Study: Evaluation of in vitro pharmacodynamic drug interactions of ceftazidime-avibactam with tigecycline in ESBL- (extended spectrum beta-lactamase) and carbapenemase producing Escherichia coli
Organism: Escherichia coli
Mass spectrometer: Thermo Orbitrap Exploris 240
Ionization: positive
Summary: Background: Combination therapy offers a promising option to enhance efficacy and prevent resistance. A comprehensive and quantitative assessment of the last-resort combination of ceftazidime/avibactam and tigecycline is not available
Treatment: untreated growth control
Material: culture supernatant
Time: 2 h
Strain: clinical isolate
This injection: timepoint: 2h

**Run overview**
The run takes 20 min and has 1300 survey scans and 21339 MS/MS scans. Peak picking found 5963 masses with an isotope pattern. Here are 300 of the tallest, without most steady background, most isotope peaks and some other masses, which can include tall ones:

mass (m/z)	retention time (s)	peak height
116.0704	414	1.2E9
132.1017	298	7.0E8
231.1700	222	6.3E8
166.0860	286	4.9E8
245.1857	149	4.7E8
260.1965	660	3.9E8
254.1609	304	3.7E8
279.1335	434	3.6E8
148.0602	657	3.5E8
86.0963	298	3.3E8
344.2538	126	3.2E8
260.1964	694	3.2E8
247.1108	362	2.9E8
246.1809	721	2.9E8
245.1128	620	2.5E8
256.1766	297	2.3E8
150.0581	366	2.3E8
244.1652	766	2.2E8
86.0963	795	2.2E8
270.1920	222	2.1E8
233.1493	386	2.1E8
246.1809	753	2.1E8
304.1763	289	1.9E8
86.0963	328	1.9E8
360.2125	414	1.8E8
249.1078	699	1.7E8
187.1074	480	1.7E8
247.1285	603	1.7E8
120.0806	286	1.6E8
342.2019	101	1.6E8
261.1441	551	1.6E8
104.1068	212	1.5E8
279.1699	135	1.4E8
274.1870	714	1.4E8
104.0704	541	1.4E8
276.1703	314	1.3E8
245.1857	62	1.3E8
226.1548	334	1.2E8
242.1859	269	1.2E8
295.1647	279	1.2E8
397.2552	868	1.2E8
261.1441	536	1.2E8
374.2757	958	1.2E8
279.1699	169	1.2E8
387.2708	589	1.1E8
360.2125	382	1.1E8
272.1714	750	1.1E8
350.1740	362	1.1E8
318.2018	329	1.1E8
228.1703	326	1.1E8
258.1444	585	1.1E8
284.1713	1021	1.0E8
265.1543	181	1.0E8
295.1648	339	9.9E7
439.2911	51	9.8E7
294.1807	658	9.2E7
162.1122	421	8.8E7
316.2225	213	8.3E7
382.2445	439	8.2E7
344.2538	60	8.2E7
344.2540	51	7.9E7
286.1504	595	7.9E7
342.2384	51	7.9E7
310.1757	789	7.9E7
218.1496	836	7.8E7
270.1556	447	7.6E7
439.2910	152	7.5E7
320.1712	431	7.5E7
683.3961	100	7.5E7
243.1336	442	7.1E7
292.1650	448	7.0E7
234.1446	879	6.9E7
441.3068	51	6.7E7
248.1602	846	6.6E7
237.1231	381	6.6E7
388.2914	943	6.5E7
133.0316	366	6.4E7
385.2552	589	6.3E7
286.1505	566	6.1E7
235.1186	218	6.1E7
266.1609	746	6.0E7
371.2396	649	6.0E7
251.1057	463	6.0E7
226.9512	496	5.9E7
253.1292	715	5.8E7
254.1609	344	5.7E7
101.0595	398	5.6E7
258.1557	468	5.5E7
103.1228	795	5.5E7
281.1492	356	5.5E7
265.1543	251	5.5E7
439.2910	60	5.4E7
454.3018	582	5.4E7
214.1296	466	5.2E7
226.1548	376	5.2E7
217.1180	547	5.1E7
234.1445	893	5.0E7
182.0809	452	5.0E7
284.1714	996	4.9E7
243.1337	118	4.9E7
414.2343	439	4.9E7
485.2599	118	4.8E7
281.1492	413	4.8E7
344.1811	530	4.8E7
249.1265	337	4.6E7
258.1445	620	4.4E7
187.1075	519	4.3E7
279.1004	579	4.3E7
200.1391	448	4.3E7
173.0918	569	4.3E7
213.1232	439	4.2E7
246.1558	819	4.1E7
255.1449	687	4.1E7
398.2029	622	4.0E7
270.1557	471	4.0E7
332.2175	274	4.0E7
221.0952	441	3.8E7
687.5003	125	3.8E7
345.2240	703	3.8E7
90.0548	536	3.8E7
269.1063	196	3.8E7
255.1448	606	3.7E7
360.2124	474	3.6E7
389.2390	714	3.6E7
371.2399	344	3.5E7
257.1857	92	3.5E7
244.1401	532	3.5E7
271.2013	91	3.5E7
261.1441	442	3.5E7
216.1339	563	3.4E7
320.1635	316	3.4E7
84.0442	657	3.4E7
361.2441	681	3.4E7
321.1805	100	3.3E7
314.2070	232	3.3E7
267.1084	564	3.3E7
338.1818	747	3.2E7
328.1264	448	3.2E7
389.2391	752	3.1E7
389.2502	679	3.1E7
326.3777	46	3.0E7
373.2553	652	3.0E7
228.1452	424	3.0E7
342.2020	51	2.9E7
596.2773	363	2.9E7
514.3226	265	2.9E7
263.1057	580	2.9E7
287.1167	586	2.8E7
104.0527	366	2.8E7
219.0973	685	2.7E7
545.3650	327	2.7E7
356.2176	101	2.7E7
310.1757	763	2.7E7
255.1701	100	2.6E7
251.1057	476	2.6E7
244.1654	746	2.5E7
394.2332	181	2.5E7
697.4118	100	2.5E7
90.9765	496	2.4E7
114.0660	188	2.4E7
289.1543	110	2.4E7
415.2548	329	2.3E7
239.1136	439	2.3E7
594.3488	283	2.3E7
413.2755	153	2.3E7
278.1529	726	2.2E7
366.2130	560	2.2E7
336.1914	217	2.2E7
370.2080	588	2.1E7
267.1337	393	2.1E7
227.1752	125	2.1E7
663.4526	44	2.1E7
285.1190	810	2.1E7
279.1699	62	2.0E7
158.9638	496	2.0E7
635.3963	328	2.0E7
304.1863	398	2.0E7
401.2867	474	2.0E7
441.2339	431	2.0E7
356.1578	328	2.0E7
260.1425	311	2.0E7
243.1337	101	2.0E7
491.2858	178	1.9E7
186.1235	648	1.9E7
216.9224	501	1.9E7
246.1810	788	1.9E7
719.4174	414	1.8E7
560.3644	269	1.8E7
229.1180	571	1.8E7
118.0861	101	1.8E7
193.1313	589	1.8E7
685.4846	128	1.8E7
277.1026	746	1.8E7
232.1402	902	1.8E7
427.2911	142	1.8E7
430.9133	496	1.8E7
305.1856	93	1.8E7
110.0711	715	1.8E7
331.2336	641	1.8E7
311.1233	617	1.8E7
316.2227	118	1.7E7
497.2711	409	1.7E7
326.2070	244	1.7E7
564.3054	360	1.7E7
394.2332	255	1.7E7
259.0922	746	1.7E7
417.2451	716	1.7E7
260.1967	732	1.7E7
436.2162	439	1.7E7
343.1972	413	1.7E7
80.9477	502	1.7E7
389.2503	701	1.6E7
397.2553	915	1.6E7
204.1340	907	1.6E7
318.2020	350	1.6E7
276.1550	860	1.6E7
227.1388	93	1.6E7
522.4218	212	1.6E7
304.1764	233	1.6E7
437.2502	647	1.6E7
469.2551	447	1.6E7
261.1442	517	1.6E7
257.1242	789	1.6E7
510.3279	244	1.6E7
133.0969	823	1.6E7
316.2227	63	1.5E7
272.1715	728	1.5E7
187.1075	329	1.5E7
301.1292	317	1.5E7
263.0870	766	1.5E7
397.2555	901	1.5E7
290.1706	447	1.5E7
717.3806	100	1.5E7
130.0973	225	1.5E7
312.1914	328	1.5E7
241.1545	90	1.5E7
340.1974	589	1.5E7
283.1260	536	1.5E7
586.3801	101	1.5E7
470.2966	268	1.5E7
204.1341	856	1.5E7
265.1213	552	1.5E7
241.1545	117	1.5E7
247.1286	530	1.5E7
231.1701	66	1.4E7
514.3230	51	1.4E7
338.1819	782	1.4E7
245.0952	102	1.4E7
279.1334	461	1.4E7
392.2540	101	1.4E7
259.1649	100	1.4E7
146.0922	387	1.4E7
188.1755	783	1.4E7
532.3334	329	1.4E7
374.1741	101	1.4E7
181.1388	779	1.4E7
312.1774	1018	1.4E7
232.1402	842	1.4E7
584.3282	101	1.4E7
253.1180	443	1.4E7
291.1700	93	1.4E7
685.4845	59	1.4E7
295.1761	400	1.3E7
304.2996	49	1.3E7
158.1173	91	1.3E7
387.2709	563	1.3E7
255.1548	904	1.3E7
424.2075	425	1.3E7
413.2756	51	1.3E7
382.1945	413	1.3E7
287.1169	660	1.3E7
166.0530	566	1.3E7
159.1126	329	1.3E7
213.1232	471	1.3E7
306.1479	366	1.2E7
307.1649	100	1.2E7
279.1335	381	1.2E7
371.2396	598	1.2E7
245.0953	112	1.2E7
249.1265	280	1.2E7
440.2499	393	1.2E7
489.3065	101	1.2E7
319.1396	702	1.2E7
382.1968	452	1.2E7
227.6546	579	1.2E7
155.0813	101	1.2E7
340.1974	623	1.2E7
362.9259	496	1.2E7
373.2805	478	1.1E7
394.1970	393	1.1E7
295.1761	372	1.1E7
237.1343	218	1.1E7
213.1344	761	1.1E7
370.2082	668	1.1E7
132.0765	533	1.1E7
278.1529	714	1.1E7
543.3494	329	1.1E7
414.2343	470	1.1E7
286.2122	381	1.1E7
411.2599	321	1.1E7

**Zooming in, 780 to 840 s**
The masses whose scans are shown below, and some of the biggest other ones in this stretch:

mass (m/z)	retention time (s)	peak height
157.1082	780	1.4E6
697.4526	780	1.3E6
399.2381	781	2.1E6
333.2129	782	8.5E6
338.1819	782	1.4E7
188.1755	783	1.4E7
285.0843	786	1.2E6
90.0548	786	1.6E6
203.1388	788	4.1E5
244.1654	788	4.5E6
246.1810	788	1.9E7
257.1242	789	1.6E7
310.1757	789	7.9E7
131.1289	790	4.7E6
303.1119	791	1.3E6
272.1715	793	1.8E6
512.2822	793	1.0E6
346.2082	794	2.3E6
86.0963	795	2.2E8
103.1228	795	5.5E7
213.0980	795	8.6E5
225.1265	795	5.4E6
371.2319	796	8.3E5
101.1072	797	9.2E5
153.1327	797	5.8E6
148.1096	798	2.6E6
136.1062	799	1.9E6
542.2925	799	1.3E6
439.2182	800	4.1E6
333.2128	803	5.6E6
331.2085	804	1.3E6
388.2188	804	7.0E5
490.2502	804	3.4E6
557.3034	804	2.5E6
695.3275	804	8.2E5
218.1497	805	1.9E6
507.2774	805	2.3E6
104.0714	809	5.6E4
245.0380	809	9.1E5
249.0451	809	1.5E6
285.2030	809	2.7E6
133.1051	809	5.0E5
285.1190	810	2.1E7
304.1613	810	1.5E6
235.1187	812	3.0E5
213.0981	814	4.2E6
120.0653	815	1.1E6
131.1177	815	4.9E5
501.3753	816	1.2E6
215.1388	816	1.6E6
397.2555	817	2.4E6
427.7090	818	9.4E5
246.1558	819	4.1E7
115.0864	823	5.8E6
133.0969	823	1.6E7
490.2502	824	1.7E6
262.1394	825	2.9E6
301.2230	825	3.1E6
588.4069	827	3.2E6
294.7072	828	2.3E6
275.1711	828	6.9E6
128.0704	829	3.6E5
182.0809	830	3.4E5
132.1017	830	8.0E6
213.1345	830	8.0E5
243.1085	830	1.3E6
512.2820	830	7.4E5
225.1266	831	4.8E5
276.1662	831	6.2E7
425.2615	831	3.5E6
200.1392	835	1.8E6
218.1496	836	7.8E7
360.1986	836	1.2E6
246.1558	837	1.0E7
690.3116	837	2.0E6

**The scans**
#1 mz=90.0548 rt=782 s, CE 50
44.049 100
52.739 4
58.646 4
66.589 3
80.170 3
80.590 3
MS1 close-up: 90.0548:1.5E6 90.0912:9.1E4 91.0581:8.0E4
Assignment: Ion C3H8NO2+, likely [M+H]+ of C3H7NO2; structure open. A better scan would help confirm this. Confidence 0.78.
Chance of each structure for C3H7NO2 [M+H]+: Sarcosine, CNCC(=O)O, p=0.33; other, p=0.67
Annotated peaks: m/z 44.049 C2H6N+ loss of CH2O2

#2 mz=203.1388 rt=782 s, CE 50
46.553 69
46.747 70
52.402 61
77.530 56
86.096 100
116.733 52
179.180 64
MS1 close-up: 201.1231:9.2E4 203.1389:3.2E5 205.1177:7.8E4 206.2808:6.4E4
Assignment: Ion formula C9H19N2O3+; adduct and structure open. A better scan would help confirm this. Some main peaks are unassigned, so the spectrum may be mixed.

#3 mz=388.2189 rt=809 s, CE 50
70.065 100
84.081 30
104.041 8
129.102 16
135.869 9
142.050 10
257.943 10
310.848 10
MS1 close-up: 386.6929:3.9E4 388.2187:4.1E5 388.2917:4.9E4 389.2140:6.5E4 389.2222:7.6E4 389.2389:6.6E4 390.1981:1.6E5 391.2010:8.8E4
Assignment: Tentative composition C16H30N5O6+. Confidence 0.53.
Annotated peaks: m/z 70.065 C4H8N+; m/z 84.081 C5H10N+; m/z 129.102 C6H13N2O+; m/z 142.050 C6H8NO3+

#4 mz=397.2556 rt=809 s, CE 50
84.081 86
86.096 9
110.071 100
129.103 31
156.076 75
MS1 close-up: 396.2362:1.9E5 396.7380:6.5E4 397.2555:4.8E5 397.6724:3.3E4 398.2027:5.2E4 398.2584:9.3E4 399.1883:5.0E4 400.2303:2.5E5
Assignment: Tentatively CC(C)CC(NC(=O)C(N)CCCCN)C(=O)NC(Cc1cnc[nH]1)C(=O)O or a related isomer (C18H32N6O4, [M+H]+). Confidence 0.52. Class: Polypeptides.
Chance of each structure for C18H32N6O4 [M+H]+: CC(C)CC(NC(=O)C(N)CCCCN)C(=O)NC(Cc1cnc[nH]1)C(=O)O, p=0.07; CCC(C)C(NC(=O)C(N)CCCCN)C(=O)NC(Cc1cnc[nH]1)C(=O)O, p=0.07; other, p=0.86
Annotated peaks: m/z 84.081 C5H10N+; m/z 86.096 C5H12N+; m/z 110.071 C5H8N3+; m/z 129.103 C6H13N2O+; m/z 156.076 C6H10N3O2+

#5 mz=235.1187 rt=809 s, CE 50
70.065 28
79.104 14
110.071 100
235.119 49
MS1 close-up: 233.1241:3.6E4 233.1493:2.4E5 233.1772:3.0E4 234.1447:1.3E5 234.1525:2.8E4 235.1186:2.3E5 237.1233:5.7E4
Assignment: Likely Cyclo(his-pro), O=C1C(Cc2cnc[nH]2)N=C(O)C2CCCN12 (C11H14N4O2, [M+H]+). Confidence 0.88. Class: Carboxylic acids and derivatives.
Chance of each structure: Cyclo(his-pro), O=C1C(Cc2cnc[nH]2)N=C(O)C2CCCN12 as [M+H]+, p=0.88; Pro-His, O=C(O)C(Cc1cnc[nH]1)NC(=O)C1CCCN1 as [M+H-H2O]+, p=0.05; other, p=0.07
Annotated peaks: m/z 70.065 C4H8N+ pyrrolinium (proline/pyrrolidine immonium); m/z 110.071 C5H8N3+ histidine immonium; m/z 235.119 precursor

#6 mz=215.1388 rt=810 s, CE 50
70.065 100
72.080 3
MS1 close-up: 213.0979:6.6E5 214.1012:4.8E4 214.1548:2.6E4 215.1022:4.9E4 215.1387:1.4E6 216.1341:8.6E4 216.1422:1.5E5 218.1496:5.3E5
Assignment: Likely H-Pro-Val-OH, CC(C)C(NC(=O)C1CCCN1)C(=O)O or a close isomer (C10H18N2O3, [M+H]+). Confidence 0.78. Class: Carboxylic acids and derivatives.
Annotated peaks: m/z 70.065 C4H8N+

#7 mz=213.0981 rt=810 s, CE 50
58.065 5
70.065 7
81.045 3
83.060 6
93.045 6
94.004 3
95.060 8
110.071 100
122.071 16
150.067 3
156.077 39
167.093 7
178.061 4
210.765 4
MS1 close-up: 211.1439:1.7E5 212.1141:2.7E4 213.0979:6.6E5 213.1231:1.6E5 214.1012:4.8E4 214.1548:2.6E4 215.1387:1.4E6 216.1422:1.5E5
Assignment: Likely Gly-his, NCC(=O)NC(Cc1cnc[nH]1)C(=O)O or a close isomer (C8H12N4O3, [M+H]+). Confidence 0.76. Class: Carboxylic acids and derivatives.
Annotated peaks: m/z 58.065 C3H8N+; m/z 70.065 C4H8N+; m/z 83.060 C4H7N2+; m/z 93.045 C5H5N2+; m/z 95.060 C5H7N2+; m/z 110.071 C5H8N3+; m/z 122.071 C6H8N3+ loss of C2H5NO3; m/z 156.077 C6H10N3O2+ loss of C2H3NO; m/z 167.093 C7H11N4O+ loss of CH2O2; m/z 178.061 C8H8N3O2+ loss of H2O + NH3

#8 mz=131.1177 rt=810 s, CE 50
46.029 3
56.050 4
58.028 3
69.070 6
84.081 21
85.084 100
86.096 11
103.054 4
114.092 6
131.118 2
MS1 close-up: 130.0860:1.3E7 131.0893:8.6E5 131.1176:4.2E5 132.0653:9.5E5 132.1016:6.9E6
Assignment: Ion formula C6H15N2O+; adduct and structure open. Some main peaks are unassigned, so the spectrum may be mixed. The spectrum may be mixed.

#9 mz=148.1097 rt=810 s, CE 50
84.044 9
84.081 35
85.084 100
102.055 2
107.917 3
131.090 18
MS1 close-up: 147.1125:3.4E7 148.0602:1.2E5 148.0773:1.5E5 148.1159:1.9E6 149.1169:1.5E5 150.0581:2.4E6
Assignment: Low-mass fragments fit 84.081 C5H10N+. Formula: undetermined. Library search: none. The spectrum may be mixed.

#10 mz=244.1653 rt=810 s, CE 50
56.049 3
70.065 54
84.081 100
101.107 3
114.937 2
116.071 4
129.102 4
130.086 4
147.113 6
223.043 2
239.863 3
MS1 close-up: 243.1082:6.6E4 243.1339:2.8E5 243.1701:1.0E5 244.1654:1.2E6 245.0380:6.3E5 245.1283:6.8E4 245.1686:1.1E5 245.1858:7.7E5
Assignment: Tentatively Lysylproline, NCCCCC(N)C(=O)N1CCCC1C(=O)O or a related isomer (C11H21N3O3, [M+H]+). Confidence 0.50.
Chance of each structure for C11H21N3O3 [M+H]+: Lysylproline, NCCCCC(N)C(=O)N1CCCC1C(=O)O, p=0.17; prolyllysine, NCCCCC(NC(=O)C1CCCN1)C(=O)O, p=0.14; other, p=0.69
Annotated peaks: m/z 70.065 C4H8N+; m/z 84.081 C5H10N+; m/z 116.071 C5H10NO2+; m/z 129.102 C6H13N2O+; m/z 130.086 C6H12NO2+; m/z 147.113 C6H15N2O2+ loss of C5H7NO

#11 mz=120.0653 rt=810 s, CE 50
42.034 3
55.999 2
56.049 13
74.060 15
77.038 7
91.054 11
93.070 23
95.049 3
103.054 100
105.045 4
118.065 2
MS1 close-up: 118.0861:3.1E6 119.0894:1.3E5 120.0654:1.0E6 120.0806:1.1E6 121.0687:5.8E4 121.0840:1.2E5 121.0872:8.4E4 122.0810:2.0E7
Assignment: Ion formula C4H10NO3+; adduct and structure open. The spectrum may be mixed.

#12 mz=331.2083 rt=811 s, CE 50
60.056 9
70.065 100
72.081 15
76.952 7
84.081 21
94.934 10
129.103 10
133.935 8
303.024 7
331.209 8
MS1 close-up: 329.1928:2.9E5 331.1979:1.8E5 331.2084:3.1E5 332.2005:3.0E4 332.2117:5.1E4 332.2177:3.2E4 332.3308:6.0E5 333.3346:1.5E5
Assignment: Ion C13H27N6O4+, likely [M+H]+ of C13H26N6O4; structure open. Confidence 0.93. Class: Carboxylic acids and derivatives. A better scan would help confirm this.
Chance of each structure for C13H26N6O4 [M+H]+: Arg-Val-Gly, CC(C)C(NC(=O)C(N)CCCN=C(N)N)C(=O)NCC(=O)O, p=0.41; other, p=0.59
Annotated peaks: m/z 70.065 C4H8N+; m/z 72.081 C4H10N+; m/z 84.081 C5H10N+; m/z 331.209 precursor

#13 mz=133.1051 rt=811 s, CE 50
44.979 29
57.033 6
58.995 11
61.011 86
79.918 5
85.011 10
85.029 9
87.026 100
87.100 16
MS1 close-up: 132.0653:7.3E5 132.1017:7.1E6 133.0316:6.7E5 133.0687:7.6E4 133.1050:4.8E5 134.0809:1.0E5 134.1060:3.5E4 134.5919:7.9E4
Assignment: Ion formula C6H14NO2+; adduct and structure open. The selected precursor is its M+1 isotope peak. The spectrum may be mixed.

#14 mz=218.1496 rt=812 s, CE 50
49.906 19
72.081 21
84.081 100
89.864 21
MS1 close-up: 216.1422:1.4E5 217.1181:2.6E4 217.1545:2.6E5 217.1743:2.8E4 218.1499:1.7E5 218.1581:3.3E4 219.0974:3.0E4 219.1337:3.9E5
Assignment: Tentative composition C9H20N3O3+. Confidence 0.88. Class: Carboxylic acids and derivatives.
Annotated peaks: m/z 72.081 C4H10N+; m/z 84.081 C5H10N+

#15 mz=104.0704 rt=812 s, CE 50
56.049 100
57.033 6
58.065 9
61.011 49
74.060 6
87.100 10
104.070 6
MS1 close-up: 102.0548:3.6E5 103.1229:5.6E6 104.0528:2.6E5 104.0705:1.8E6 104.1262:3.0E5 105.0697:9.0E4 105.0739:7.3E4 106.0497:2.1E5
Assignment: Ion C4H10NO2+, likely [M+H]+ of C4H9NO2; structure open. Confidence 0.86.
Chance of each structure for C4H9NO2 [M+H]+: (3-aminooxetan-3-yl)methanol, NC1(CO)COC1, p=0.11; other, p=0.89
Annotated peaks: m/z 56.049 C3H6N+ loss of CH4O2; m/z 57.033 C3H5O+ loss of CH5NO; m/z 58.065 C3H8N+ loss of CH2O2; m/z 74.060 C3H8NO+ loss of CH2O; m/z 104.070 precursor

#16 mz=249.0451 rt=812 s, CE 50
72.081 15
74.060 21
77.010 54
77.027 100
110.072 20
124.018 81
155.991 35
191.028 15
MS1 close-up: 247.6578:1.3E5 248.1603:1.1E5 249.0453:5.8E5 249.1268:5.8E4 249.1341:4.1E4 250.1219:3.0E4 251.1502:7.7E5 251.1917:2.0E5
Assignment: Formula: undetermined. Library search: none.

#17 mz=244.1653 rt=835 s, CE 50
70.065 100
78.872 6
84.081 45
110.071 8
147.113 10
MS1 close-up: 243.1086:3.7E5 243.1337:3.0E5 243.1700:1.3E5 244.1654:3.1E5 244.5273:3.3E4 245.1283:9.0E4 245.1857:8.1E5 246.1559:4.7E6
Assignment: Ion formula C11H22N3O3+; adduct and structure open. Confidence 1.00. Class: Carboxylic acids and derivatives. Possibly formed in the source.
Annotated peaks: m/z 70.065 C4H8N+; m/z 84.081 C5H10N+; m/z 110.071 C5H8N3+; m/z 147.113 C6H15N2O2+ loss of C5H7NO

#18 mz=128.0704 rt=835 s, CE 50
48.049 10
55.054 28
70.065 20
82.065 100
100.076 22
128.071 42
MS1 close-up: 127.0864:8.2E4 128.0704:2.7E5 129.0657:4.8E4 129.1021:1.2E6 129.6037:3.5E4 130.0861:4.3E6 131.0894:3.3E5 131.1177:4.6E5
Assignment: Ion formula C6H10NO2+; adduct and structure open. Confidence 1.00.
Chance of each structure: O=C(O)C1=NCCCC1 as [M+H]+, p=0.31; Isoguvacine, O=C(O)C1=CCNCC1 as [M+H]+, p=0.07; O=C(O)C1CCC(O)CN1 as [M+H-H2O]+, p=0.04; 4-Methylene-proline, C=C1CNC(C(=O)O)C1 as [M+H]+, p=0.04; other, p=0.54
Annotated peaks: m/z 55.054 C4H7+ loss of C2H3NO2; m/z 70.065 C4H8N+ loss of C2H2O2; m/z 82.065 C5H8N+ loss of CH2O2; m/z 100.076 C5H10NO+ loss of CO; m/z 128.071 precursor

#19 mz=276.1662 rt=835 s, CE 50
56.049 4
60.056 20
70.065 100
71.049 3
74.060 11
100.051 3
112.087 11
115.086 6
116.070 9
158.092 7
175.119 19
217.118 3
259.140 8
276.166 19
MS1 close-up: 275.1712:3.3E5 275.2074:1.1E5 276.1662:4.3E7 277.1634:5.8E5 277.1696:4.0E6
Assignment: Level 3: related to the [M+H]+ ion of Valylarginine, CC(C)C(N)C(=O)NC(CCCN=C(N)N)C(=O)O, with +O -CH2 (+1.9793 Da). That gives C10H21N5O4 ([M+H]+). The link is tentative.
Annotated peaks: m/z 70.065 C4H8N+; m/z 74.060 C3H8NO+; m/z 112.087 C5H10N3+; m/z 115.086 C5H11N2O+; m/z 116.070 C5H10NO2+; m/z 158.092 C6H12N3O2+; m/z 175.119 C6H15N4O2+; m/z 217.118 C9H17N2O4+ loss of CH5N3; m/z 259.140 C10H19N4O4+ loss of NH3; m/z 276.166 precursor

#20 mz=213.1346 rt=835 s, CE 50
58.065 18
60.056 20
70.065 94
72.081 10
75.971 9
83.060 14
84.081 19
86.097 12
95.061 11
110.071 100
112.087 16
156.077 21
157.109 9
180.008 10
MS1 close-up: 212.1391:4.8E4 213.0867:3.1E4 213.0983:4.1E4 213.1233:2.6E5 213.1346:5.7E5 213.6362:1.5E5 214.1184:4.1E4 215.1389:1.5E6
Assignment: Ion C9H17N4O2+, likely [M+H]+ of C9H16N4O2; structure open. Confidence 0.73. Class: Carboxylic acids and derivatives.
Annotated peaks: m/z 58.065 C3H8N+; m/z 70.065 C4H8N+; m/z 72.081 C4H10N+; m/z 83.060 C4H7N2+; m/z 84.081 C5H10N+; m/z 86.097 C5H12N+; m/z 95.061 C5H7N2+; m/z 110.071 C5H8N3+; m/z 112.087 C5H10N3+; m/z 156.077 C6H10N3O2+ loss of C3H7N; m/z 157.109 C6H13N4O+ loss of C3H4O

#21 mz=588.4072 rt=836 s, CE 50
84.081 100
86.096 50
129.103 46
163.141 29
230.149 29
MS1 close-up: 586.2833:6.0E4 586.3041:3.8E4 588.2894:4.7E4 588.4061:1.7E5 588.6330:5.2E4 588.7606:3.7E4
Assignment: Tentative composition C27H54N7O7+. Confidence 0.51.
Annotated peaks: m/z 84.081 C5H10N+; m/z 86.096 C5H12N+; m/z 129.103 C6H13N2O+

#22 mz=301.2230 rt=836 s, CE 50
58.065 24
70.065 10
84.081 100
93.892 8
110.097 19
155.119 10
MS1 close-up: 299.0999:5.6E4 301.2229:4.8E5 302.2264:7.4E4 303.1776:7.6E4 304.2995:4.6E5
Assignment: Ion C14H29N4O3+, likely [M+H]+ of C14H28N4O3; structure open. Confidence 0.83. Class: Carboxylic acids and derivatives.
Annotated peaks: m/z 58.065 C3H8N+; m/z 70.065 C4H8N+; m/z 84.081 C5H10N+; m/z 110.097 C7H12N+

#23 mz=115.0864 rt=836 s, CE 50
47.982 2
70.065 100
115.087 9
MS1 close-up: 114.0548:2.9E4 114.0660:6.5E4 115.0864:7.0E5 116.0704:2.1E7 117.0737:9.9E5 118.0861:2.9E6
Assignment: Ion C5H11N2O+, likely [M+H]+ of C5H10N2O; structure open. Confidence 0.83. Class: Carboxylic acids and derivatives.
Chance of each structure for C5H10N2O [M+H]+: prolinamide, NC(=O)C1CCCN1, p=0.32; 3-aminopiperidin-2-one, NC1CCCNC1=O, p=0.03; other, p=0.65
Annotated peaks: m/z 70.065 C4H8N+ loss of CH3NO; m/z 115.087 precursor

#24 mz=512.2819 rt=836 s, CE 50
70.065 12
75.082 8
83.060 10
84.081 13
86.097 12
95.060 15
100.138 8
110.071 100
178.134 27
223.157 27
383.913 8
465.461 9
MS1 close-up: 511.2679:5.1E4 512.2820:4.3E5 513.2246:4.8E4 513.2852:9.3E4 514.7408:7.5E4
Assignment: Ion C22H38N7O7+, likely [M+H]+ of C22H37N7O7; structure open. Confidence 0.95. Class: Polypeptides.
Chance of each structure for C22H37N7O7 [M+H]+: CCC(C)C(NC(=O)C(N)Cc1cnc[nH]1)C(=O)NC(CCCCN)C(=O)NC(CC(=O)O)C(=O)O (in silico), p=0.06; CC(C)CC(NC(=O)C(N)Cc1cnc[nH]1)C(=O)NC(CCCCN)C(=O)NC(CC(=O)O)C(=O)O (in silico), p=0.04; other, p=0.90
Annotated peaks: m/z 70.065 C4H8N+; m/z 83.060 C4H7N2+; m/z 84.081 C5H10N+; m/z 86.097 C5H12N+; m/z 95.060 C5H7N2+; m/z 110.071 C5H8N3+; m/z 178.134 C10H16N3+; m/z 223.157 C13H21NO2+•

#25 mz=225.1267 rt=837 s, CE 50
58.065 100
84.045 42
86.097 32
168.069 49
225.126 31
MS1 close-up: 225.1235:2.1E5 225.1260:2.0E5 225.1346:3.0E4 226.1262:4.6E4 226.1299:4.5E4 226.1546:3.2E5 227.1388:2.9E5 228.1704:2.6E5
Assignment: Ion formula C8H21N2O3S+; adduct and structure open. Confidence 1.00. Class: Organic sulfonic acids and derivatives.
Annotated peaks: m/z 58.065 C3H8N+; m/z 84.045 C4H6NO+; m/z 86.097 C5H12N+; m/z 168.069 C5H14NO3S+ loss of C3H7N; m/z 225.126 precursor

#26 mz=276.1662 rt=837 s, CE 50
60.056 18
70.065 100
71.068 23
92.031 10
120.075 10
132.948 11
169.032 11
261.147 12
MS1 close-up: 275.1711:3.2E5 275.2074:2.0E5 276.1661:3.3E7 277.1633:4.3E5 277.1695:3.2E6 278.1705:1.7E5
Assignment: Ion C10H22N5O4+, likely [M+H]+ of C10H21N5O4; structure open. Confidence 0.91. Class: Carboxylic acids and derivatives. A better scan would help confirm this.
Annotated peaks: m/z 70.065 C4H8N+

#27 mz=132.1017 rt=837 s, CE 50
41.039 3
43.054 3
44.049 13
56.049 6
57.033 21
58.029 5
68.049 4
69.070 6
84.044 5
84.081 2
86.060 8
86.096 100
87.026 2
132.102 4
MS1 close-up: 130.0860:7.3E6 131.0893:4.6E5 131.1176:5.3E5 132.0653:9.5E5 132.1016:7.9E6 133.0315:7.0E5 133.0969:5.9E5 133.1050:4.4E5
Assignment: Formula C6H13NO2, ion [M+H]+. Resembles Leucine (CC(C)CC(N)C(=O)O) but not peak for peak; possibly an isomer. (Organic acids and derivatives > Carboxylic acids and derivatives).
Annotated peaks: m/z 41.039 C3H5+ loss of C3H9NO2; m/z 43.054 C3H7+ loss of C3H7NO2; m/z 44.049 C2H6N+ loss of C4H8O2; m/z 69.070 C5H9+ loss of CH5NO2; m/z 86.096 C5H12N+ loss of CH2O2; m/z 132.102 precursor

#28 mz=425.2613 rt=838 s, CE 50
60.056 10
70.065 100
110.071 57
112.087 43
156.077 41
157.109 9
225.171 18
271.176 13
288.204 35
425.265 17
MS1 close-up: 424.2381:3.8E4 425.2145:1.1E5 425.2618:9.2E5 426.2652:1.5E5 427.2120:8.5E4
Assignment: Elutes with scan 20, and the two masses fit one molecule, C9H16N4O2, as [M+H]+ there and [2M+H]+ here. Without that clue: Tentatively CCC(C)C(NC(=O)C(N)CCCN=C(N)N)C(=O)NC(Cc1cnc[nH]1)C(=O)O or a related isomer (C18H32N8O4, [M+H]+). Confidence 0.52. Class: Polypeptides.
Annotated peaks: m/z 70.065 C4H8N+; m/z 110.071 C5H8N3+; m/z 112.087 C5H10N3+; m/z 156.077 C6H10N3O2+; m/z 157.109 C6H13N4O+; m/z 225.171 C11H21N4O+; m/z 271.176 C12H23N4O3+; m/z 425.265 precursor

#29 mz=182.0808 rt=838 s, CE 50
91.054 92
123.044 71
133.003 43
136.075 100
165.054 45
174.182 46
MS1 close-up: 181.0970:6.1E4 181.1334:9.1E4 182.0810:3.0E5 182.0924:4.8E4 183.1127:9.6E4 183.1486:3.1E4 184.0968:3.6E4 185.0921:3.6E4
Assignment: Likely Tyrosine, NC(Cc1ccc(O)cc1)C(=O)O (C9H11NO3, [M+H]+). Confidence 0.86. Class: Carboxylic acids and derivatives.
Chance of each structure for C9H11NO3 [M+H]+: Tyrosine, NC(Cc1ccc(O)cc1)C(=O)O, p=0.86; other, p=0.14
Annotated peaks: m/z 91.054 C7H7+ benzyl/tropylium; m/z 123.044 C7H7O2+ loss of C2H5NO; m/z 136.075 C8H10NO+ tyrosine immonium; m/z 165.054 C9H9O3+ loss of NH3

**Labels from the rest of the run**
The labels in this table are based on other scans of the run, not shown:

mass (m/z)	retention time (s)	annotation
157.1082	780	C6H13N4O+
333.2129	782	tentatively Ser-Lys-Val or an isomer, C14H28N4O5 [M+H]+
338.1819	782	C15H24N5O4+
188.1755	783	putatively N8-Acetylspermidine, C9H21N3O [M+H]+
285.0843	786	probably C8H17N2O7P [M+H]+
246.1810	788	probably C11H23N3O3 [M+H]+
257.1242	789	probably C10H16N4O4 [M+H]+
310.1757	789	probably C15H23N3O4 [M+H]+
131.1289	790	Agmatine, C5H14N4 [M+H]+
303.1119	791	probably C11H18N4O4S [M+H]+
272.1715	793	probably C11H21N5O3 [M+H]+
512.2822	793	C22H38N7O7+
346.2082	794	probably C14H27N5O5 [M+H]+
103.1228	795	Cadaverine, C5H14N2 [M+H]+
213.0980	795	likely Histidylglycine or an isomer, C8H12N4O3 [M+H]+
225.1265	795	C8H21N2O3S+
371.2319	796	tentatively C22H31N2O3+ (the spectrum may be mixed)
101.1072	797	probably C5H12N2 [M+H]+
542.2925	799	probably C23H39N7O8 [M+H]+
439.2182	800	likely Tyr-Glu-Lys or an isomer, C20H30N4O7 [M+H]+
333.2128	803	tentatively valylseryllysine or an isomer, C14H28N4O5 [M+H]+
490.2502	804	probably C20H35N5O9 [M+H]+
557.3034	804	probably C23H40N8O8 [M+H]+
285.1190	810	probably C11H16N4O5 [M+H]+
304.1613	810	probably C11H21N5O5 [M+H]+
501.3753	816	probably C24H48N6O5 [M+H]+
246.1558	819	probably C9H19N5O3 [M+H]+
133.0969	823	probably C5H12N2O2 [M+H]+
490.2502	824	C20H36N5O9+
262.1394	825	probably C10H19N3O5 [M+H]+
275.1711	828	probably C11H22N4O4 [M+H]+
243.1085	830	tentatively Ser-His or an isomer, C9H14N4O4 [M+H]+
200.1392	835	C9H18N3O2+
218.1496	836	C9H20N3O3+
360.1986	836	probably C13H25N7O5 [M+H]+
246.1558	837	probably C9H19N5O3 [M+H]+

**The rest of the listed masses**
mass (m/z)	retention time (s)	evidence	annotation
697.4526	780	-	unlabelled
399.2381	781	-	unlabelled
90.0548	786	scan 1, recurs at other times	probably C3H7NO2 [M+H]+ (perhaps background, or a peak's tail)
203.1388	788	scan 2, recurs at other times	probably C9H19N2O3+ (the spectrum may be mixed) (perhaps background, or a peak's tail)
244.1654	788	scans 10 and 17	tentatively Lysylproline or an isomer, C11H21N3O3 [M+H]+
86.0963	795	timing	probably [M+H-NH3]+ of the molecule that gives 103.1228 (Cadaverine)
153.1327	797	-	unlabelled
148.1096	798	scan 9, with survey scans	probably an isotope peak of 147.1126
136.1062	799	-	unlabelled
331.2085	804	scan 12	probably C13H26N6O4 [M+H]+
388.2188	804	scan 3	tentatively C16H30N5O6+
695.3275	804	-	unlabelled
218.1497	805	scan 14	tentatively C9H20N3O3+
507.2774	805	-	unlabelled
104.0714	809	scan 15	probably C4H9NO2 [M+H]+
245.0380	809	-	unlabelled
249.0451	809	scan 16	unlabelled
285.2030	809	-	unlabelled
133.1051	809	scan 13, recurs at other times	perhaps an isotope peak of C6H14NO2+ (perhaps background, or a peak's tail)
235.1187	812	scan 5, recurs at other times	likely Cyclo(his-pro), C11H14N4O2 [M+H]+ (perhaps background, or a peak's tail)
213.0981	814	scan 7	likely Gly-his or an isomer, C8H12N4O3 [M+H]+
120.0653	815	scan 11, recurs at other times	probably C4H10NO3+ (the spectrum may be mixed) (perhaps background, or a peak's tail)
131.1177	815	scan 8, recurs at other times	probably C6H15N2O+ (the spectrum may be mixed) (perhaps background, or a peak's tail)
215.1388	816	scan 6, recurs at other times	likely H-Pro-Val-OH or an isomer, C10H18N2O3 [M+H]+ (perhaps background, or a peak's tail)
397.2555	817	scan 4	tentatively CC(C)CC(NC(=O)C(N)CCCCN)C(=O)NC(Cc1cnc[nH]1)C(=O)O or an isomer, C18H32N6O4 [M+H]+
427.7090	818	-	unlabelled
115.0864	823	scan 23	probably C5H10N2O [M+H]+
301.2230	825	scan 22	probably C14H28N4O3 [M+H]+
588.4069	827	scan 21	tentatively C27H54N7O7+
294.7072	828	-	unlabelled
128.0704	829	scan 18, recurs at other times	C6H10NO2+ (perhaps background, or a peak's tail)
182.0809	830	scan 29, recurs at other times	likely Tyrosine, C9H11NO3 [M+H]+ (perhaps background, or a peak's tail)
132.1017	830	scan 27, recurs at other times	tentatively Leucine or an isomer, C6H13NO2 [M+H]+ (perhaps background, or a peak's tail)
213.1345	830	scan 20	probably C9H16N4O2 [M+H]+
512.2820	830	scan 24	probably C22H37N7O7 [M+H]+
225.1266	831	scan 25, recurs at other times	C8H21N2O3S+ (perhaps background, or a peak's tail)
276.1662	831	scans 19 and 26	probably C10H21N5O4 [M+H]+
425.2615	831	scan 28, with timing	tentatively CCC(C)C(NC(=O)C(N)CCCN=C(N)N)C(=O)NC(Cc1cnc[nH]1)C(=O)O or an isomer, C18H32N8O4 [M+H]+, though it may just be [2M+H]+ of the molecule that gives 213.1345 (C9H16N4O2)
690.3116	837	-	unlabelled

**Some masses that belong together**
- At 795 s, 2 masses probably come from one molecule, Cadaverine (C5H14N2): 103.1228 [M+H]+ and 86.0963 [M+H-NH3]+.